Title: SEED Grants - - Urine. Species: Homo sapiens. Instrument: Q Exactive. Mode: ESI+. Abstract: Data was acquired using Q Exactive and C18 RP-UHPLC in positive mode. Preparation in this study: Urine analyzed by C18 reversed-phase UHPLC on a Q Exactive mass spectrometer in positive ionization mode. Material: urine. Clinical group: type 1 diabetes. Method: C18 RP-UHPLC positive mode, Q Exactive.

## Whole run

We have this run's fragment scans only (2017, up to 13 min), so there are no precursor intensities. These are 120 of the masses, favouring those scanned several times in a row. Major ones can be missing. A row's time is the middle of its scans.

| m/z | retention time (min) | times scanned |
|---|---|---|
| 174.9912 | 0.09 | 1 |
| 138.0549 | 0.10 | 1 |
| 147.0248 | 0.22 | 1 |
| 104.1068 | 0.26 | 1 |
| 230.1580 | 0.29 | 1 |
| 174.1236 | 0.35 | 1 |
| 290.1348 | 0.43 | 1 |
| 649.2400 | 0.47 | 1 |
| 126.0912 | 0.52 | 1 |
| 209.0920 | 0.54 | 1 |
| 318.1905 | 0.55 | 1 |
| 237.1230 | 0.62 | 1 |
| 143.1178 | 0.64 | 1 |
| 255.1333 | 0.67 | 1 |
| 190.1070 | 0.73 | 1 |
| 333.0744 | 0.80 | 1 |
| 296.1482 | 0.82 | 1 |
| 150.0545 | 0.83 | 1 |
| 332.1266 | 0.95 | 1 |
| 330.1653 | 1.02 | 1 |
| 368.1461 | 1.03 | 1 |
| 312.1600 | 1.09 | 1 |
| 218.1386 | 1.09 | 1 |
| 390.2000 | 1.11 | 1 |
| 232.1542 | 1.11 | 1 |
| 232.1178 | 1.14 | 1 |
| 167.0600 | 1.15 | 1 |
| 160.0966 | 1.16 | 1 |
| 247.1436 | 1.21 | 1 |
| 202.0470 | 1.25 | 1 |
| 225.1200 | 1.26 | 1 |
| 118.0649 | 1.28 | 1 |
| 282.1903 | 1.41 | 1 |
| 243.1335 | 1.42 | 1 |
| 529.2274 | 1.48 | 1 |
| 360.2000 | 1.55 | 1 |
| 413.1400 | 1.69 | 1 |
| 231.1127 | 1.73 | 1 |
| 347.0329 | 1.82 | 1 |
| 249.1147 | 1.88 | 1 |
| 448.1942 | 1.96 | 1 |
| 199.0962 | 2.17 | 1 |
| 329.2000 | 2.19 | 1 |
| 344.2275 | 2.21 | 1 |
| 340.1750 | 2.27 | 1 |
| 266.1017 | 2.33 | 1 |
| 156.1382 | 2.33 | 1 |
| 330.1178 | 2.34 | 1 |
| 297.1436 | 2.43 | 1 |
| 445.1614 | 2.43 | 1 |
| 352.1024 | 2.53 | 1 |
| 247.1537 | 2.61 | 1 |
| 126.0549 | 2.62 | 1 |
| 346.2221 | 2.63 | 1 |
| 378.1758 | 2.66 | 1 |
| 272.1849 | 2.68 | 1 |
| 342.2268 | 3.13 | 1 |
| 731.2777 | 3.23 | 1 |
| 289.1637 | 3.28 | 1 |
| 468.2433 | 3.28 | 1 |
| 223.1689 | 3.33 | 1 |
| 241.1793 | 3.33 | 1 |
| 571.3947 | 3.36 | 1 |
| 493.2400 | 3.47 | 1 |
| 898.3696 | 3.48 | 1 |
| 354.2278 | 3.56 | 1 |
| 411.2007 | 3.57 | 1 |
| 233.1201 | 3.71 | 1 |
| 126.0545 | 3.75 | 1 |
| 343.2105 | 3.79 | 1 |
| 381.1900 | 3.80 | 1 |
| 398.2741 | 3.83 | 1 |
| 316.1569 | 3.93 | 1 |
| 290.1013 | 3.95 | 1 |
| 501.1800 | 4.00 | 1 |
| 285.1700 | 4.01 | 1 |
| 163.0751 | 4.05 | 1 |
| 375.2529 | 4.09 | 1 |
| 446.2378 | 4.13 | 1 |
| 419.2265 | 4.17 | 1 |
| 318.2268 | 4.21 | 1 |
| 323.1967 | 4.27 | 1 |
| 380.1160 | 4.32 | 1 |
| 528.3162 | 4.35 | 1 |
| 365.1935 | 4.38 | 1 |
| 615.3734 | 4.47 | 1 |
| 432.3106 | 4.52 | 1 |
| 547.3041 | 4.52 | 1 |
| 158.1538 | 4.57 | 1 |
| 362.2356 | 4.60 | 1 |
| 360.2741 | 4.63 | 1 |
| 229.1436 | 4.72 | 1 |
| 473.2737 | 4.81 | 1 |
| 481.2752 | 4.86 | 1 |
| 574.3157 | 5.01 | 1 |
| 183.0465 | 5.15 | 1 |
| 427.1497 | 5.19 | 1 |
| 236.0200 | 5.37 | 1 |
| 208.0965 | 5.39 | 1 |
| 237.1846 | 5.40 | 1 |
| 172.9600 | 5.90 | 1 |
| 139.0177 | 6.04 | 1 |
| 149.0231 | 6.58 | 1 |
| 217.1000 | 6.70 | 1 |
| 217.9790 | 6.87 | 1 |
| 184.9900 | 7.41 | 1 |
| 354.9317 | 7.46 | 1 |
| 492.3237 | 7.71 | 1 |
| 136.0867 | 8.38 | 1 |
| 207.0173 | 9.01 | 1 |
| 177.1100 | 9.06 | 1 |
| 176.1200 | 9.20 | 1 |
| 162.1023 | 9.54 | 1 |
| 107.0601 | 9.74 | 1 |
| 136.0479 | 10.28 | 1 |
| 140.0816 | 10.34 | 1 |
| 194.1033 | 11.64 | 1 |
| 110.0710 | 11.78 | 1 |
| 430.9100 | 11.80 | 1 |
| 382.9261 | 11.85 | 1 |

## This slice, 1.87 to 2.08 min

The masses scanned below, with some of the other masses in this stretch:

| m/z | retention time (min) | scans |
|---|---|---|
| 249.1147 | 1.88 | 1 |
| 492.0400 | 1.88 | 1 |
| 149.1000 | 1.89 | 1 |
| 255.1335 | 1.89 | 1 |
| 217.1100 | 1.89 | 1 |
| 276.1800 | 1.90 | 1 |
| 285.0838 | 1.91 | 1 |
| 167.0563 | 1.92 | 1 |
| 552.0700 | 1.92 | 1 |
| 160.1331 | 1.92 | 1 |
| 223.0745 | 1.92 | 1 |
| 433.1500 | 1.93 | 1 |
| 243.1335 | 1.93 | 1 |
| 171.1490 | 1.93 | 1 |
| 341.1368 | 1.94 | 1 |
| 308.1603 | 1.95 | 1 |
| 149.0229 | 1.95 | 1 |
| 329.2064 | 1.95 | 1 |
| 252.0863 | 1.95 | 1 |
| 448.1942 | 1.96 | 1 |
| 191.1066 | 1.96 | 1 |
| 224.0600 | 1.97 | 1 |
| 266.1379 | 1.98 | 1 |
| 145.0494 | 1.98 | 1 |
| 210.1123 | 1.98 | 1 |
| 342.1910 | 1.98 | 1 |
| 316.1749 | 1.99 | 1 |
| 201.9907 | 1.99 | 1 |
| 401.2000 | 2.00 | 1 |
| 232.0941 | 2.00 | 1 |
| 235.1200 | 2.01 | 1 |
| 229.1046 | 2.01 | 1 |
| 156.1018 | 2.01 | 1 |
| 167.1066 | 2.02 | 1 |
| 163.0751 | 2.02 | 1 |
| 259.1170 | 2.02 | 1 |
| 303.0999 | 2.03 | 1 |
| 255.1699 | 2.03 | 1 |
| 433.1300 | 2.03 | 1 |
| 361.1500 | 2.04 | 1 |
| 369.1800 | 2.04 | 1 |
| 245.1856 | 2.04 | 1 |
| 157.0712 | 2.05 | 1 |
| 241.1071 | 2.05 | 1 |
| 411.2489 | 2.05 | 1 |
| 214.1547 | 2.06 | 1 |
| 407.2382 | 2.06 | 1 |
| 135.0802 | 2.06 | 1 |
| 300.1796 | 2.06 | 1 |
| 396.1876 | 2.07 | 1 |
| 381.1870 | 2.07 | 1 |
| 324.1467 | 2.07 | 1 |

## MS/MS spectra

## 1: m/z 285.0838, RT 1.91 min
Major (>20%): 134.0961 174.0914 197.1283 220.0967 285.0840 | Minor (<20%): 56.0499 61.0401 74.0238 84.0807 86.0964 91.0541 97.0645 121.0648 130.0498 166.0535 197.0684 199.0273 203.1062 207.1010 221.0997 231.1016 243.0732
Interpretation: Likely formula C13H14N2O4 ([M+Na]+, ion C13H14N2NaO4+). Another ion of the same compound would help confirm this. Estimated probability 0.88.
Peak assignments:
  56.0499: C3H6N+
  74.0238: C2H4NO2+
  84.0807: C5H10N+
  91.0541: C7H7+ (loss of C6H7N2NaO4)
  97.0645: C6H9O+ (loss of C7H5N2NaO3)
  121.0648: C8H9O+ (loss of C5H5N2NaO3)
  130.0498: C5H8NO3+ (loss of C8H6NNaO)
  134.0961: C9H12N+ (loss of C4H2NNaO4)
  174.0914: C11H12NO+ (loss of C2H2NNaO3)
  197.0684: C10H10N2NaO+ (loss of C3H4O3)
  220.0967: C12H14NO3+ (loss of CNNaO)
  243.0732: C11H12N2NaO3+ (loss of C2H2O)
  285.0840: C13H14N2NaO4+ (precursor)

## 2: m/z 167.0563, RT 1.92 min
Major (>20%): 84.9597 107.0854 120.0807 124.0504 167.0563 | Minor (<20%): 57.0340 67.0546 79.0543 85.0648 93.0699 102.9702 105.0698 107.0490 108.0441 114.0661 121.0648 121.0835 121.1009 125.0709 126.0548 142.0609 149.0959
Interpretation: Likely formula C6H6N4O2 ([M+H]+, ion C6H7N4O2+).

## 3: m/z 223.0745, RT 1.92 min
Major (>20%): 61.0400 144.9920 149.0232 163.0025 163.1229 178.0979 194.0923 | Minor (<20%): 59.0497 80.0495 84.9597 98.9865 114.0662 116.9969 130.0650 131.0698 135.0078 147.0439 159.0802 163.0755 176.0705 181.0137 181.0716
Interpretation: Ion formula probably C7H15N2O4S+. A better scan would help confirm this. Some main peaks are unassigned, so the spectrum may be mixed.

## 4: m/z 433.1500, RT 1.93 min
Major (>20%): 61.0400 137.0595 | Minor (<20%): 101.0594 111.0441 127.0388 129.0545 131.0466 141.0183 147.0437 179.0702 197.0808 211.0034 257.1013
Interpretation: Fragments with one fitting formula: 129.0545 C6H9O3+, 111.0441 C6H7O2+. Formula candidates: C23H21N4O5+, score 0.46.

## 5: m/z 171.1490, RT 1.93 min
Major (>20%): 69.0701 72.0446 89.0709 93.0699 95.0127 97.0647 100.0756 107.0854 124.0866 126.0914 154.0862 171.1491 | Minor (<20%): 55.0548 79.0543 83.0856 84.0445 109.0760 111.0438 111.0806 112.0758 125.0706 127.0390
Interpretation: Likely formula C9H18N2O ([M+H]+, ion C9H19N2O+). Estimated probability 0.84.
Peak assignments:
  55.0548: C4H7+ (loss of C5H12N2O)
  69.0701: C5H9+ (loss of C4H10N2O)
  72.0446: C3H6NO+ (loss of C6H13N)
  79.0543: C6H7+
  83.0856: C6H11+ (loss of C3H8N2O)
  84.0445: C4H6NO+ (loss of C5H13N)
  89.0709: C3H9N2O+ (loss of C6H10)
  93.0699: C7H9+
  97.0647: C6H9O+ (loss of C3H10N2)
  100.0756: C5H10NO+ (loss of C4H9N)
  107.0854: C8H11+
  109.0760: C6H9N2+
  111.0806: C7H11O+ (loss of C2H8N2)
  112.0758: C6H10NO+ (loss of C3H9N)
  126.0914: C7H12NO+ (loss of C2H7N)
  171.1491: C9H19N2O+ (precursor)

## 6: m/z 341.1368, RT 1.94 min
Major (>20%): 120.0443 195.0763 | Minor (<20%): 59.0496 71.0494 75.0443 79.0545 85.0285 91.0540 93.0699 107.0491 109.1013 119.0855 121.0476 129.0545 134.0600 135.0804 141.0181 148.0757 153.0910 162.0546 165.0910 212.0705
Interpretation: Fragments with one fitting formula: 135.0804 C9H11O+, 109.1013 C8H13+, 85.0285 C4H5O2+, 71.0494 C4H7O+. Formula candidates: C12H25N2O7S+, score 0.45.

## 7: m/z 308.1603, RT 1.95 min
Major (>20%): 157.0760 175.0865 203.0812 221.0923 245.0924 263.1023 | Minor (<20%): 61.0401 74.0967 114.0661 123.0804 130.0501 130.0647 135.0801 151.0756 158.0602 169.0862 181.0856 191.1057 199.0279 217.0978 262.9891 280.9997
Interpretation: Neutral losses: C2H7N to 263.1023, C3H9NO2 to 217.0978. Fragments with one fitting formula: 157.0760 C10H9N2+, 74.0967 C4H12N+. Formula candidates: C15H22N3O4+, score 0.43.

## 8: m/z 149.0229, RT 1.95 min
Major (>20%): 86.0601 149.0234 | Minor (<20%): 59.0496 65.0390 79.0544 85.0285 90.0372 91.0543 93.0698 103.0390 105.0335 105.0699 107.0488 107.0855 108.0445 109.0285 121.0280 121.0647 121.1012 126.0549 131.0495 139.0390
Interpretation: Ion formula probably C8H5O3+.

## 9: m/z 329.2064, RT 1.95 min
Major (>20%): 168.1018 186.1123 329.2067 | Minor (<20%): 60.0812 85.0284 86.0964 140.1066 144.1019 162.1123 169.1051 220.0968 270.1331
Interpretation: Likely formula C16H28N2O5 ([M+H]+, ion C16H29N2O5+). Estimated probability 0.82.
Structure candidates for C16H28N2O5 [M+H]+, most likely first:
  C[N+](C)(C)CC(CC(=O)[O-])OC(=O)CCC(=O)N1CCCCC1 (in silico): 18%
  something else: 82%
Peak assignments:
  85.0284: C4H5O2+
  86.0964: C5H12N+
  162.1123: C7H16NO3+ (loss of C9H13NO2)
  168.1018: C9H14NO2+ (loss of C7H15NO3)
  186.1123: C9H16NO3+ (loss of C7H13NO2)
  270.1331: C13H20NO5+ (loss of C3H9N)
  329.2067: C16H29N2O5+ (precursor)

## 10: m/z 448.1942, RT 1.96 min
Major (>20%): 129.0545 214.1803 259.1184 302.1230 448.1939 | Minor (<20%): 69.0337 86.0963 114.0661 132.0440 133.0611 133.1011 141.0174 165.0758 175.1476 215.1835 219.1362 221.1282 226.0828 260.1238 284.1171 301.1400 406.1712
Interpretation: Tentatively NC1=NC2NCC(CNc3ccc(C(=O)NC(CCC(=O)O)C(=O)O)cc3)NC2C(=O)N1 (C19H25N7O6, [M+H]+). Estimated probability 0.52. Likely class: Carboxylic acids and derivatives. A better scan would help confirm this.
Structure candidates for C19H25N7O6 [M+H]+, most likely first:
  NC1=NC2NCC(CNc3ccc(C(=O)NC(CCC(=O)O)C(=O)O)cc3)NC2C(=O)N1: 52%
  something else: 48%
Peak assignments:
  69.0337: C4H5O+
  86.0963: C5H12N+
  114.0661: C4H8N3O+
  129.0545: C6H9O3+
  132.0440: C8H6NO+
  133.0611: C4H9N2O3+
  133.1011: C10H13+
  141.0174: C6H5O4+
  165.0758: C6H13O5+
  175.1476: C13H19+
  221.1282: C12H17N2O2+
  302.1230: C14H16N5O3+ (loss of C5H10N2O3)
  406.1712: C18H24N5O6+ (loss of CH2N2)
  448.1939: C19H26N7O6+ (precursor)

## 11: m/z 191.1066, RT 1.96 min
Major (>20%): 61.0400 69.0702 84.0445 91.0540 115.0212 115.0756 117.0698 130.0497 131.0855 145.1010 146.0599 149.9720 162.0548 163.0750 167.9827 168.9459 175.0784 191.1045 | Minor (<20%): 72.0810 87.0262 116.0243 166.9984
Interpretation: Neutral losses: C2H4 to 163.0750, CH2O2 to 145.1010, C2H4O2 to 131.0855. Fragments with one fitting formula: 145.1010 C11H13+, 131.0855 C10H11+, 117.0698 C9H9+, 91.0540 C7H7+, 72.0810 C4H10N+, 69.0702 C5H9+.

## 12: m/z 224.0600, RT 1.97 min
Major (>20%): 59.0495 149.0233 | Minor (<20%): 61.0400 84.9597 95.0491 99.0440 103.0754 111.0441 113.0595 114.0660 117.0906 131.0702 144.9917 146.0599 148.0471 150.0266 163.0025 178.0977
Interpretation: Fragments with one fitting formula: 131.0702 C6H11O3+, 59.0495 C3H7O+.

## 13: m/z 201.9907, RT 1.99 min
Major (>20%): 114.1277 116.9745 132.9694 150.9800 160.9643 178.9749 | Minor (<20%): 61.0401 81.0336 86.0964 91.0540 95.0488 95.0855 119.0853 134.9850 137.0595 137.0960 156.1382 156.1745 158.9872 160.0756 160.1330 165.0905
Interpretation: Reads as inorganic or metal-containing ion. Estimated probability 0.80.

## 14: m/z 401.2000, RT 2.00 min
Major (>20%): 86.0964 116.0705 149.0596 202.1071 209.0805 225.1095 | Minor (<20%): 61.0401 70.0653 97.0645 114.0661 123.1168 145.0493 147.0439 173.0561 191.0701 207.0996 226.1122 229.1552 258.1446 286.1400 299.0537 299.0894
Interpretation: Likely formula C17H28N4O7 ([M+H]+, ion C17H29N4O7+). Estimated probability 0.84.
Peak assignments:
  70.0653: C4H8N+
  86.0964: C5H12N+
  97.0645: C6H9O+
  114.0661: C4H8N3O+
  116.0705: C5H10NO2+
  123.1168: C9H15+
  145.0493: C6H9O4+
  147.0439: C9H7O2+
  149.0596: C9H9O2+
  173.0561: C6H9N2O4+
  191.0701: C11H11O3+
  202.1071: C9H16NO4+ (loss of C8H13N3O3)
  209.0805: C11H13O4+ (loss of C6H16N4O3)
  225.1095: C10H15N3O3+•
  229.1552: C11H21N2O3+ (loss of C6H8N2O4)
  258.1446: C11H20N3O4+ (loss of C6H9NO3)

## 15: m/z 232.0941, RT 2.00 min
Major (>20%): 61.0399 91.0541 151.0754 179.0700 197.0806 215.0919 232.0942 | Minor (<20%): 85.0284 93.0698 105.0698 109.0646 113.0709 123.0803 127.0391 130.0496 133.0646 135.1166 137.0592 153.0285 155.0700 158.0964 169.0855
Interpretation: Likely formula C11H15NO3 ([M+Na]+, ion C11H15NNaO3+). Estimated probability 0.77.
Structure candidates for C11H15NO3 [M+Na]+, most likely first:
  3-(3,4-dimethoxyphenyl)propanamide, COc1ccc(CCC(N)=O)cc1OC: 5%
  p-Lactophenetide, CCOc1ccc(NC(=O)C(C)O)cc1: 5%
  something else: 90%
Peak assignments:
  85.0284: C4H5O2+ (loss of C7H10NNaO)
  91.0541: C7H7+ (loss of C4H8NNaO3)
  93.0698: C7H9+ (loss of C4H6NNaO3)
  105.0698: C8H9+ (loss of C3H6NNaO3)
  109.0646: C7H9O+ (loss of C4H6NNaO2)
  123.0803: C8H11O+ (loss of C3H4NNaO2)
  127.0391: C6H7O3+ (loss of C5H8NNa)
  130.0496: C5H8NO3+ (loss of C6H7Na)
  133.0646: C9H9O+ (loss of C2H6NNaO2)
  135.1166: C10H15+ (loss of CNNaO3)
  137.0592: C8H9O2+ (loss of C3H6NNaO)
  151.0754: C9H11O2+ (loss of C2H4NNaO)
  155.0700: C8H11O3+ (loss of C3H4NNa)
  158.0964: C11H12N+
  169.0855: C9H13O3+ (loss of C2H2NNa)
  179.0700: C10H11O3+ (loss of CH4NNa)
  215.0919: C11H14NNaO2+•
  232.0942: C11H15NNaO3+ (precursor)

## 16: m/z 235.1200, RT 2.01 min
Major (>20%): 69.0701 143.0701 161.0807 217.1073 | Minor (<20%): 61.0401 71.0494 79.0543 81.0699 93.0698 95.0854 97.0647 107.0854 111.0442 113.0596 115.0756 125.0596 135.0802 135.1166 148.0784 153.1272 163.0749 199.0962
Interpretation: Fragments with one fitting formula: 115.0756 C6H11O2+, 113.0596 C6H9O2+, 107.0854 C8H11+, 97.0647 C6H9O+, 95.0854 C7H11+, 93.0698 C7H9+, 81.0699 C6H9+, 79.0543 C6H7+, 71.0494 C4H7O+, 69.0701 C5H9+.

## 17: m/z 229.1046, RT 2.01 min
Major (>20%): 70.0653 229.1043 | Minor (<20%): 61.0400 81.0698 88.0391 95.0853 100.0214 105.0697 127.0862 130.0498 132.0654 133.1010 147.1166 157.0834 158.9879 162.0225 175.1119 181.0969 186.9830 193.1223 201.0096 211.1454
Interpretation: Fragments with one fitting formula: 70.0653 C4H8N+.

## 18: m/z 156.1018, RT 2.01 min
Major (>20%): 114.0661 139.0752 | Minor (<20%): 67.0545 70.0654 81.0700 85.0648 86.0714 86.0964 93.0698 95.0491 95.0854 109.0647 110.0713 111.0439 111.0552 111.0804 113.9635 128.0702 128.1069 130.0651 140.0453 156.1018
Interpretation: The ion is C8H14NO2+.

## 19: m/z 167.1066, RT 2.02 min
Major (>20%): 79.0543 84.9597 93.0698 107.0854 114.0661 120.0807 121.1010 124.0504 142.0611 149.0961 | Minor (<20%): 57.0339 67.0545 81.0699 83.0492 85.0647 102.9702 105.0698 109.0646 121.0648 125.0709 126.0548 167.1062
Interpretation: Neutral losses: H2O to 149.0961, CH2O2 to 121.1010, C2H6O to 121.0648, C2H4O2 to 107.0854. Fragments with one fitting formula: 149.0961 C10H13O+, 125.0709 C6H9N2O+, 124.0504 C5H6N3O+, 121.1010 C9H13+, 121.0648 C8H9O+, 120.0807 C8H10N+, 114.0661 C4H8N3O+, 107.0854 C8H11+, 105.0698 C8H9+, 93.0698 C7H9+, 85.0647 C5H9O+, 83.0492 C5H7O+, 81.0699 C6H9+, 79.0543 C6H7+, 67.0545 C5H7+, 57.0339 C3H5O+.

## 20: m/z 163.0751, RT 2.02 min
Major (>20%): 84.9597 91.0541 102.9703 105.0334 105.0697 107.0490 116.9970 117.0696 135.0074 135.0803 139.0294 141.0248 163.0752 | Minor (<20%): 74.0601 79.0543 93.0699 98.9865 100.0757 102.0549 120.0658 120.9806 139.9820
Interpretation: Neutral losses: CO to 135.0803, CH2O2 to 117.0696. Fragments with one fitting formula: 135.0803 C9H11O+, 117.0696 C9H9+, 105.0697 C8H9+, 100.0757 C5H10NO+, 93.0699 C7H9+, 91.0541 C7H7+, 79.0543 C6H7+.

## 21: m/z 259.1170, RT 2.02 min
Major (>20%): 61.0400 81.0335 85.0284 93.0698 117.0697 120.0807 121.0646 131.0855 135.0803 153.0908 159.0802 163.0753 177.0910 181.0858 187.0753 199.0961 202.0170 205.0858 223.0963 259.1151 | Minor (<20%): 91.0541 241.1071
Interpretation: Neutral losses: H2O to 241.1071, 2 H2O to 223.0963, 3 H2O to 205.0858, C2H4O2 to 199.0961. Fragments with one fitting formula: 135.0803 C9H11O+, 131.0855 C10H11+, 120.0807 C8H10N+, 117.0697 C9H9+, 93.0698 C7H9+, 91.0541 C7H7+, 85.0284 C4H5O2+, 81.0335 C5H5O+.

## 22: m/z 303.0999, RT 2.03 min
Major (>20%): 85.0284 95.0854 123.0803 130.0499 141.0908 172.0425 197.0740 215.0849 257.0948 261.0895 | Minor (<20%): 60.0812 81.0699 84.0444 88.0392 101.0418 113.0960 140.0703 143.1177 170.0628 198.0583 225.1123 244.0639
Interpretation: Likely formula C12H18N2O5S ([M+H]+, ion C12H19N2O5S+). Estimated probability 0.88. Likely class: Carboxylic acids and derivatives.
Peak assignments:
  60.0812: C3H10N+
  81.0699: C6H9+
  84.0444: C4H6NO+
  85.0284: C4H5O2+
  88.0392: C3H6NO2+
  95.0854: C7H11+
  101.0418: C5H9S+
  113.0960: C7H13O+ (loss of C5H6N2O4S)
  123.0803: C8H11O+ (loss of C4H8N2O4S)
  130.0499: C5H8NO3+ (loss of C7H11NO2S)
  140.0703: C7H10NO2+ (loss of C5H9NO3S)
  141.0908: C8H13O2+ (loss of C4H6N2O3S)
  143.1177: C7H15N2O+ (loss of C5H4O4S)
  170.0628: C8H12NOS+ (loss of C4H7NO4)
  172.0425: C7H10NO2S+ (loss of C5H9NO3)
  197.0740: C9H13N2OS+ (loss of C3H6O4)
  198.0583: C9H12NO2S+ (loss of C3H7NO3)
  215.0849: C9H15N2O2S+ (loss of C3H4O3)
  225.1123: C12H17O4+ (loss of H2N2OS)
  244.0639: C10H14NO4S+ (loss of C2H5NO)
  257.0948: C11H17N2O3S+ (loss of CH2O2)
  261.0895: C10H17N2O4S+ (loss of C2H2O)

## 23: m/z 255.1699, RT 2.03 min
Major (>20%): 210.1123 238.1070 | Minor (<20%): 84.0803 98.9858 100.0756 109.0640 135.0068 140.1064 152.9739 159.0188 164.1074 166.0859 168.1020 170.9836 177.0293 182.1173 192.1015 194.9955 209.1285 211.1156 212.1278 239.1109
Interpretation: Ion formula probably C13H23N2O3+. Estimated probability 0.59.
Peak assignments:
  100.0756: C5H10NO+ (loss of C8H13NO2)
  164.1074: C10H14NO+ (loss of C3H9NO2)
  166.0859: C9H12NO2+ (loss of C4H11NO)
  168.1020: C9H14NO2+ (loss of C4H9NO)
  182.1173: C10H16NO2+ (loss of C3H7NO)
  192.1015: C11H14NO2+
  209.1285: C11H17N2O2+ (loss of C2H6O)
  210.1123: C11H16NO3+ (loss of C2H7N)

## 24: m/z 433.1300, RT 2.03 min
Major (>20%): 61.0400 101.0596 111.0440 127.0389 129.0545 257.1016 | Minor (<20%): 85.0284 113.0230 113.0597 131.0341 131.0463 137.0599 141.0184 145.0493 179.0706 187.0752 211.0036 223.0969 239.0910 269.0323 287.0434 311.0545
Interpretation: Fragments with one fitting formula: 141.0184 C6H5O4+, 129.0545 C6H9O3+, 127.0389 C6H7O3+, 113.0597 C6H9O2+, 111.0440 C6H7O2+, 101.0596 C5H9O2+, 85.0284 C4H5O2+.

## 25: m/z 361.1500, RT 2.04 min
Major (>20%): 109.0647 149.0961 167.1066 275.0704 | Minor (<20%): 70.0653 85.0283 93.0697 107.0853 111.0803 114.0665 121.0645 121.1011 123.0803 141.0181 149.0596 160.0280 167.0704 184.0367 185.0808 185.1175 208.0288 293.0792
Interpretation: Likely formula C16H24O9 ([M+H]+, ion C16H25O9+). Estimated probability 0.89.
Peak assignments:
  85.0283: C4H5O2+
  93.0697: C7H9+
  107.0853: C8H11+
  109.0647: C7H9O+
  121.0645: C8H9O+
  121.1011: C9H13+
  123.0803: C8H11O+
  141.0181: C6H5O4+
  149.0596: C9H9O2+
  149.0961: C10H13O+
  167.0704: C9H11O3+ (loss of C7H14O6)
  167.1066: C10H15O2+ (loss of C6H10O7)
  184.0367: C8H8O5+•
  185.0808: C9H13O4+ (loss of C7H12O5)
  185.1175: C10H17O3+ (loss of C6H8O6)

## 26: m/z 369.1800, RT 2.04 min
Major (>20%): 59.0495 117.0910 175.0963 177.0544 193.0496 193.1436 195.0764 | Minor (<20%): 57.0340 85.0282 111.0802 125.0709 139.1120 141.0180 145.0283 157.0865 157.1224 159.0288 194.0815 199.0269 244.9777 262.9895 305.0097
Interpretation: Likely formula C21H24N2O4 ([M+H]+, ion C21H25N2O4+). Estimated probability 0.79.
Peak assignments:
  57.0340: C3H5O+
  59.0495: C3H7O+
  85.0282: C4H5O2+
  111.0802: C7H11O+
  117.0910: C6H13O2+
  125.0709: C6H9N2O+
  139.1120: C9H15O+
  141.0180: C6H5O4+
  145.0283: C9H5O2+
  157.0865: C8H13O3+
  157.1224: C9H17O2+
  175.0963: C8H15O4+ (loss of C13H10N2)
  177.0544: C10H9O3+ (loss of C11H16N2O)
  193.0496: C10H9O4+ (loss of C11H16N2)
  194.0815: C10H12NO3+ (loss of C11H13NO)
  195.0764: C9H11N2O3+ (loss of C12H14O)

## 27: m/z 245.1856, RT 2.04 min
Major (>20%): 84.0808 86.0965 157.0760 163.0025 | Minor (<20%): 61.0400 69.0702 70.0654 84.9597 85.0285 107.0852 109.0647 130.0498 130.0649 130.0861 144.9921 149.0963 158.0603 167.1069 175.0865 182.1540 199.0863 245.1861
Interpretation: Likely formula C12H24N2O3 ([M+H]+, ion C12H25N2O3+). Estimated probability 0.90. Likely class: Carboxylic acids and derivatives.
Structure candidates for C12H24N2O3 [M+H]+, most likely first:
  Leucylleucine, CC(C)CC(N)C(=O)NC(CC(C)C)C(=O)O: 11%
  H-Leu-Ile-OH, CCC(C)C(NC(=O)C(N)CC(C)C)C(=O)O: 6%
  something else: 83%
Peak assignments:
  69.0702: C5H9+ (loss of C7H16N2O3)
  70.0654: C4H8N+ (loss of C8H17NO3)
  84.0808: C5H10N+ (loss of C7H15NO3)
  85.0285: C4H5O2+ (loss of C8H20N2O)
  86.0965: C5H12N+ (loss of C7H13NO3)
  107.0852: C8H11+
  130.0498: C5H8NO3+ (loss of C7H17N)
  130.0649: C9H8N+
  149.0963: C10H13O+
  167.1069: C10H15O2+
  182.1540: C11H20NO+ (loss of CH5NO2)
  245.1861: C12H25N2O3+ (precursor)

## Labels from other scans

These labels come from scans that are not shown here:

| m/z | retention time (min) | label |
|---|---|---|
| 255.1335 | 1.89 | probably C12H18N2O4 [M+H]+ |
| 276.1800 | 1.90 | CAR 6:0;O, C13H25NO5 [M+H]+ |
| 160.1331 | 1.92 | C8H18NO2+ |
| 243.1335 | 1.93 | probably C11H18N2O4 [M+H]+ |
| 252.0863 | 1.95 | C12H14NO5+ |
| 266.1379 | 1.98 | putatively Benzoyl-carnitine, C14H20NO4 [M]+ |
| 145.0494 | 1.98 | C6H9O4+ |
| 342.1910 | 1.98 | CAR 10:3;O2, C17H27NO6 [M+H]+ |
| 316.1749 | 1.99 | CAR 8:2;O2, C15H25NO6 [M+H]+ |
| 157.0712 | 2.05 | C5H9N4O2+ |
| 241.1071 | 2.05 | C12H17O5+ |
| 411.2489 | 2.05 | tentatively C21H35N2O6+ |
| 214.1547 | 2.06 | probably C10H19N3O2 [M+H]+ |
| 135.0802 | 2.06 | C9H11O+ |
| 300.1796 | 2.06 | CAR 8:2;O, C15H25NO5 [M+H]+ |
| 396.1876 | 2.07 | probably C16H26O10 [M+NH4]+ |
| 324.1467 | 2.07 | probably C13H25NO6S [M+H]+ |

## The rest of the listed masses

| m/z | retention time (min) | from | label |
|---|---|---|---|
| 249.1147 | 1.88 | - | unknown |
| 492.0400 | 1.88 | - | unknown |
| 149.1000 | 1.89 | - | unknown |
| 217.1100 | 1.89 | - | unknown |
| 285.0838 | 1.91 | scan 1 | probably C13H14N2O4 [M+Na]+ |
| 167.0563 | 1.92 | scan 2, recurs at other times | probably C6H6N4O2 [M+H]+ (perhaps background, or a peak's tail) |
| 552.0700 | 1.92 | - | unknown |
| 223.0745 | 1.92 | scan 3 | tentatively C7H15N2O4S+ (the spectrum may be mixed) |
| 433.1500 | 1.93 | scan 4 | unknown |
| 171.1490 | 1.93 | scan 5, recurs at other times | probably C9H18N2O [M+H]+ (perhaps background, or a peak's tail) |
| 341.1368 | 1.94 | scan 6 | unknown |
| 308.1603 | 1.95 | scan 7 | unknown |
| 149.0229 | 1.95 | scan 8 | tentatively C8H5O3+ |
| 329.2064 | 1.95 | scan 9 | probably C16H28N2O5 [M+H]+ |
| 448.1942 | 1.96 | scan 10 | tentatively NC1=NC2NCC(CNc3ccc(C(=O)NC(CCC(=O)O)C(=O)O)cc3)NC2C(=O)N1, C19H25N7O6 [M+H]+ |
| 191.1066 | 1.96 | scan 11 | unknown |
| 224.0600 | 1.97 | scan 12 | unknown |
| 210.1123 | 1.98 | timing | probably [M+H]+ of the molecule that gives 232.0941 (C11H15NO3) |
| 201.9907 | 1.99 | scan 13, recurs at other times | probably an inorganic or metal-containing ion (perhaps background, or a peak's tail) |
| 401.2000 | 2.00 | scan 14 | probably C17H28N4O7 [M+H]+ |
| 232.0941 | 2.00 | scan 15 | probably C11H15NO3 [M+Na]+ |
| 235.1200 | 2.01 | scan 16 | unknown |
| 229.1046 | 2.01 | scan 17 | unknown |
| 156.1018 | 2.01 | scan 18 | probably C8H14NO2+ |
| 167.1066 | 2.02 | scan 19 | unknown |
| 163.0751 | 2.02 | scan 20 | unknown |
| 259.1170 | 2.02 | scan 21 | unknown |
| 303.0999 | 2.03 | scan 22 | probably C12H18N2O5S [M+H]+ |
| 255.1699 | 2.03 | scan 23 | tentatively C13H23N2O3+ |
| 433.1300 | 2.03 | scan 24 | unknown |
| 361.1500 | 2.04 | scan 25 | probably C16H24O9 [M+H]+ |
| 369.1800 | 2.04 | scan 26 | probably C21H24N2O4 [M+H]+ |
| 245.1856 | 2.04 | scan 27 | probably C12H24N2O3 [M+H]+ |
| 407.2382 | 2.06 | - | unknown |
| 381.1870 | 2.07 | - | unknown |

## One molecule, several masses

- At 2.00 min, 2 masses probably come from one molecule, C11H15NO3: 232.0941 [M+Na]+ and 210.1123 [M+H]+.